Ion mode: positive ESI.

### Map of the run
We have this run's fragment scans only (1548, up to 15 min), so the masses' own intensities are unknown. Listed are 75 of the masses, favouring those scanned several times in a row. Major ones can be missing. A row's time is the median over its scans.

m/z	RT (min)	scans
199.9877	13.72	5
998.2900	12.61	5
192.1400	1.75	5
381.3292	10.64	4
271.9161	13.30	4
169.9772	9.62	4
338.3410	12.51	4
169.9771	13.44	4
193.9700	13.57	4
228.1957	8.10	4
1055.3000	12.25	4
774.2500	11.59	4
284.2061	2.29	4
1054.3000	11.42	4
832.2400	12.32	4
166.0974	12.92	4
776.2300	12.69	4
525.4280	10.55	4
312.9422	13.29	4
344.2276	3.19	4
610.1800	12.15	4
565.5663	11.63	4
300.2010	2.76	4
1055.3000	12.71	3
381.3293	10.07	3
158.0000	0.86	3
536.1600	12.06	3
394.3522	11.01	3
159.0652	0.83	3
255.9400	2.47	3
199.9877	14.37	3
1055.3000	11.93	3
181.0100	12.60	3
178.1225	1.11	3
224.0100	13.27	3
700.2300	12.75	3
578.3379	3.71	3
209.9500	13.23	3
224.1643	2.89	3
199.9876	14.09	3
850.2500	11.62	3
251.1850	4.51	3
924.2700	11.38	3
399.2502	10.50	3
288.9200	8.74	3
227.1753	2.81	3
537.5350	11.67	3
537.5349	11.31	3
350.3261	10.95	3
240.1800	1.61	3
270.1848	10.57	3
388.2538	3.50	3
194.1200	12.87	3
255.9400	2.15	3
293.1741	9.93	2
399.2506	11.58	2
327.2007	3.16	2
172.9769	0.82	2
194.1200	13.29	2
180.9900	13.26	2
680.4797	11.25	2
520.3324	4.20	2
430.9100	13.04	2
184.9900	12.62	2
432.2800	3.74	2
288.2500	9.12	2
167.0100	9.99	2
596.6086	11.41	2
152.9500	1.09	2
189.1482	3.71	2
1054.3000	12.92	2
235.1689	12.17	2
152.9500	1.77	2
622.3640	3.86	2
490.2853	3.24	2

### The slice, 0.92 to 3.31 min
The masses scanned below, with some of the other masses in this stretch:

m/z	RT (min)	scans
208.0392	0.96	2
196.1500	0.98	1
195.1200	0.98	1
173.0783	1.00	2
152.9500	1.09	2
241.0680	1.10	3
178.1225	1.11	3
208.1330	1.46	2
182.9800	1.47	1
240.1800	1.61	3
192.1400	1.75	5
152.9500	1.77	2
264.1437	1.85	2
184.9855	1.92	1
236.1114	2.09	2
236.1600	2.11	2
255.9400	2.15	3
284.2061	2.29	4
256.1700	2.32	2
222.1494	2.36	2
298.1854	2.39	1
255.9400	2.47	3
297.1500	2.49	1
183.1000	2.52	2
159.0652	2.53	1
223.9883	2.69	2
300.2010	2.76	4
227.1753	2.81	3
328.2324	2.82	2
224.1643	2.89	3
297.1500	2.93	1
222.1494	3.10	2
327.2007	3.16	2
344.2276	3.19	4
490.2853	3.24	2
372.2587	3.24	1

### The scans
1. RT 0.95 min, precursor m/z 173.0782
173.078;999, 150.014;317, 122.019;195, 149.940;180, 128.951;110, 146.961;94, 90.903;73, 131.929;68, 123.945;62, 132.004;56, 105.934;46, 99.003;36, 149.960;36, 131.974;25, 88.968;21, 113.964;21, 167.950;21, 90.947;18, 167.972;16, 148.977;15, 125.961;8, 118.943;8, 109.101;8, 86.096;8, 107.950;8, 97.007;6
Ion formula probably C6H14NaO4+. The call may need more than this one scan.

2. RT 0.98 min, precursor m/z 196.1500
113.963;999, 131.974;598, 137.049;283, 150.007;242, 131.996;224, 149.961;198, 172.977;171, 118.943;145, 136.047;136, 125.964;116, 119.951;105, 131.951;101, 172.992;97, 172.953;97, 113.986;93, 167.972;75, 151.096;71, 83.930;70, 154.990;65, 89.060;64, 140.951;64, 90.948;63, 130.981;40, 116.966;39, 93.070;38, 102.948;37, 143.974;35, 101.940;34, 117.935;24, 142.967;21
No confident match or formula.

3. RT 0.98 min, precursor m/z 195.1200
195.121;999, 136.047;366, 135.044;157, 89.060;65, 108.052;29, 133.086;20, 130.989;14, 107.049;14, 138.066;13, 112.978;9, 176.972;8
Ion formula C11H16NO2+; adduct and structure open. The selected precursor is its M+1 isotope peak.

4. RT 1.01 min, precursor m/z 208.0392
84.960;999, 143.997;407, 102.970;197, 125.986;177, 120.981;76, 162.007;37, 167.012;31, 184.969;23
Reads as calcium adduct ion (CaC7H10N3O2+). Estimated probability 0.80.

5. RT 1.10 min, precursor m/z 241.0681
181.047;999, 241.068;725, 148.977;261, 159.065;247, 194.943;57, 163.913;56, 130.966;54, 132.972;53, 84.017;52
Ion formula probably C9H14NaO6+. A better scan would help confirm this. Estimated probability 0.83.
Candidates for C9H14O6 [M+Na]+, with the chance of each: triacetin, CC(=O)OCC(COC(C)=O)OC(C)=O 0.17; 3-acetyloxy-2-(acetyloxymethyl)-2-methylpropanoic acid, CC(=O)OCC(C)(COC(C)=O)C(=O)O 0.04; not listed 0.79
Fragment ions: m/z 241.068 C9H14NaO6+ (precursor); m/z 181.047 C7H10NaO4+; m/z 159.065 C7H11O4+

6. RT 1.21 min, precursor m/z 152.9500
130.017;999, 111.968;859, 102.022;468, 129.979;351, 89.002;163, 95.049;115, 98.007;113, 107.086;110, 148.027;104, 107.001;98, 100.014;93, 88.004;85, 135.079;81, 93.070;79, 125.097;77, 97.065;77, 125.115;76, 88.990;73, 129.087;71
Not annotated.

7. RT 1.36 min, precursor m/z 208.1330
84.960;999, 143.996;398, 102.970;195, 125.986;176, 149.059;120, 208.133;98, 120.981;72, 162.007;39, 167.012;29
Ion formula probably C12H18NO2+. Much of the strong signal is not assigned to this ion.

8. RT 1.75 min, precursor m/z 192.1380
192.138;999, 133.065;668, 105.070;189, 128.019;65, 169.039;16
Ion formula C12H18NO+; adduct and structure open. Estimated probability 1.00.
Candidates for C12H18NO [M]+, with the chance of each: trimethyl-[2-(4-methylphenyl)-2-oxoethyl]azanium, Cc1ccc(C(=O)C[N+](C)(C)C)cc1 0.39; not listed 0.61
Fragment ions: m/z 192.138 C12H18NO+ (precursor); m/z 133.065 C9H9O+; m/z 105.070 C8H9+

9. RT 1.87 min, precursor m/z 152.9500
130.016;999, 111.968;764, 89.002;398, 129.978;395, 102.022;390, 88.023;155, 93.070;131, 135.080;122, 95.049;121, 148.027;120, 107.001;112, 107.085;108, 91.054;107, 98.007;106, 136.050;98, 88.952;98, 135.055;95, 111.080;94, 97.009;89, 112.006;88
No confident match or formula.

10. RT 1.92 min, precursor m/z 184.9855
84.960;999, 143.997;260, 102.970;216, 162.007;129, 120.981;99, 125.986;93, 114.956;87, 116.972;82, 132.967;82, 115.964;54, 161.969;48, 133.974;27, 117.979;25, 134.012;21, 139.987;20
Reads as inorganic or metal-containing ion. Estimated probability 0.80.

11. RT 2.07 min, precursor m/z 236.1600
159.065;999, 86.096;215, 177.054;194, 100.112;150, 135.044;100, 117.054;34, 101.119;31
By mass alone: 100.112 C6H14N+, 86.096 C5H12N+. Possible markers: 86.096 (leucine or isoleucine immonium).

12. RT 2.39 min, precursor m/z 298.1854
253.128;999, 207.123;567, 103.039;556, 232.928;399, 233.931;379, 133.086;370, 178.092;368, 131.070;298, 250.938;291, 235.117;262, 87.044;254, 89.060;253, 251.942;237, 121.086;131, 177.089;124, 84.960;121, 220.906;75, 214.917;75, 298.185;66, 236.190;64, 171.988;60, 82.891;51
Likely formula C12H24O7 ([M+NH4]+, ion C12H28NO7+). Estimated probability 0.92.
Candidates for C12H24O7 [M+NH4]+, with the chance of each: CCOC(=O)COCCOCCOCCOCCO 0.48; not listed 0.52
Fragment ions: m/z 298.185 C12H28NO7+ (precursor); m/z 253.128 C10H21O7+; m/z 235.117 C10H19O6+; m/z 207.123 C9H19O5+; m/z 133.086 C6H13O3+; m/z 131.070 C6H11O3+; m/z 121.086 C5H13O3+; m/z 103.039 C4H7O3+; m/z 89.060 C4H9O2+; m/z 87.044 C4H7O2+

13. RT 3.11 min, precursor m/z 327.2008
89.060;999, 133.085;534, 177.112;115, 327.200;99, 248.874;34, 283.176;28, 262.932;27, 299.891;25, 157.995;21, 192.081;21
C14H30O8, seen as [M+H]+; assigned to heptaethylene glycol, OCCOCCOCCOCCOCCOCCOCCO. Estimated probability 0.97.
Candidates for C14H30O8 [M+H]+, with the chance of each: heptaethylene glycol, OCCOCCOCCOCCOCCOCCOCCO 0.97; not listed 0.03
Fragment ions: m/z 327.200 C14H31O8+ (precursor); m/z 177.112 C8H17O4+ (piece *CCOCCOCCOCCO); m/z 133.085 C6H13O3+ (piece *CCOCCOCCO); m/z 89.060 C4H9O2+ (piece *CCOCCO)

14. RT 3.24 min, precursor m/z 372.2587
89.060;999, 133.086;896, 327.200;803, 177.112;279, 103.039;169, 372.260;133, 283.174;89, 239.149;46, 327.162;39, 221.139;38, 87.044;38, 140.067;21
Likely formula C16H34O8 ([M+NH4]+, ion C16H38NO8+). Estimated probability 0.94.
Candidates for C16H34O8 [M+NH4]+, with the chance of each: CCOCCOCCOCCOCCOCCOCCOCCO 0.20; not listed 0.80
Fragment ions: m/z 372.260 C16H38NO8+ (precursor); m/z 327.200 C14H31O8+; m/z 283.174 C12H27O7+; m/z 239.149 C10H23O6+; m/z 177.112 C8H17O4+; m/z 133.086 C6H13O3+; m/z 103.039 C4H7O3+; m/z 89.060 C4H9O2+

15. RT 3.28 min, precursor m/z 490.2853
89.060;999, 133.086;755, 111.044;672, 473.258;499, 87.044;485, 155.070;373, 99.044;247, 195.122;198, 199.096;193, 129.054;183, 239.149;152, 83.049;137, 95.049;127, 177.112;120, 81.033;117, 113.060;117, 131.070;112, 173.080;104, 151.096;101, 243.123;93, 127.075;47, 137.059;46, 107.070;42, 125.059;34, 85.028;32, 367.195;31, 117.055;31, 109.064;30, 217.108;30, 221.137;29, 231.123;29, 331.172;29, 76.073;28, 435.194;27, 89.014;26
Likely formula C20H40O12 ([M+NH4]+, ion C20H44NO12+). Estimated probability 0.97.
Fragment ions: m/z 473.258 C20H41O12+; m/z 239.149 C10H23O6+; m/z 199.096 C10H15O4+; m/z 195.122 C8H19O5+; m/z 177.112 C8H17O4+; m/z 173.080 C8H13O4+; m/z 155.070 C8H11O3+; m/z 151.096 C6H15O4+; m/z 137.059 C8H9O2+; m/z 133.086 C6H13O3+; m/z 131.070 C6H11O3+; m/z 129.054 C6H9O3+; m/z 127.075 C7H11O2+; m/z 113.060 C6H9O2+; m/z 111.044 C6H7O2+; m/z 107.070 C4H11O3+; m/z 99.044 C5H7O2+; m/z 95.049 C6H7O+; m/z 89.060 C4H9O2+; m/z 87.044 C4H7O2+; m/z 83.049 C5H7O+; m/z 81.033 C5H5O+

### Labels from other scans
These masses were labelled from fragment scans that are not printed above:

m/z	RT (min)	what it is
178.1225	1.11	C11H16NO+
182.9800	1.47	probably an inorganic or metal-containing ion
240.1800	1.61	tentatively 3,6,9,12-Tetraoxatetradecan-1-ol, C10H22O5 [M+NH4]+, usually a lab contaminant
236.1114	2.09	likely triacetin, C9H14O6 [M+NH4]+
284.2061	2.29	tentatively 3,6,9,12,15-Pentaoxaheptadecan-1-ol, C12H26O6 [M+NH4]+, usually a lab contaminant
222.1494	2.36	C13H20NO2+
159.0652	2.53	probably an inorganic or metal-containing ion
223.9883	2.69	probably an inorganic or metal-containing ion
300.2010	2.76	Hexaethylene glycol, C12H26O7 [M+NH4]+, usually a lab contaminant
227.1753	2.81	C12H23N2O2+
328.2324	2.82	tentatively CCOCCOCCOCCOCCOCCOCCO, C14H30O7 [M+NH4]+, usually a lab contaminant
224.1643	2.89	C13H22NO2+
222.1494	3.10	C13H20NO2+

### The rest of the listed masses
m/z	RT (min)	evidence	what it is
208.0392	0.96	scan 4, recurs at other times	probably a calcium adduct ion (perhaps background, or a peak's tail)
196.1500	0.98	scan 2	unlabelled
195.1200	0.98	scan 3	perhaps an isotope peak of C11H16NO2+
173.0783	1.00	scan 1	tentatively C6H14NaO4+
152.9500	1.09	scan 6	unlabelled
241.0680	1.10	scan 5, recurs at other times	tentatively C9H14NaO6+ (perhaps background, or a peak's tail)
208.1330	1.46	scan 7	tentatively C12H18NO2+ (the spectrum may be mixed)
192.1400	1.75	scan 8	C12H18NO+
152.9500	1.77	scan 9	unlabelled
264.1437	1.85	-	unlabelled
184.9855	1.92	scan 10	probably an inorganic or metal-containing ion
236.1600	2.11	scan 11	unlabelled
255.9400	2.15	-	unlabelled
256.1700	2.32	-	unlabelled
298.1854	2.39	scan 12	probably C12H24O7 [M+NH4]+
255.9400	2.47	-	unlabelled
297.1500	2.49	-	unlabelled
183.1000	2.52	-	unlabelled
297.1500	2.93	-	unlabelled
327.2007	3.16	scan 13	heptaethylene glycol, C14H30O8 [M+H]+, usually a lab contaminant
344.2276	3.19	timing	probably [M+NH4]+ of the molecule that gives 327.2007 (heptaethylene glycol), usually a lab contaminant
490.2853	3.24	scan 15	probably C20H40O12 [M+NH4]+
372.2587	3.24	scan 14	probably C16H34O8 [M+NH4]+

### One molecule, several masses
- At 3.16 min, 2 masses probably come from one molecule, heptaethylene glycol (C14H30O8), usually a lab contaminant: 327.2007 [M+H]+ and 344.2276 [M+NH4]+.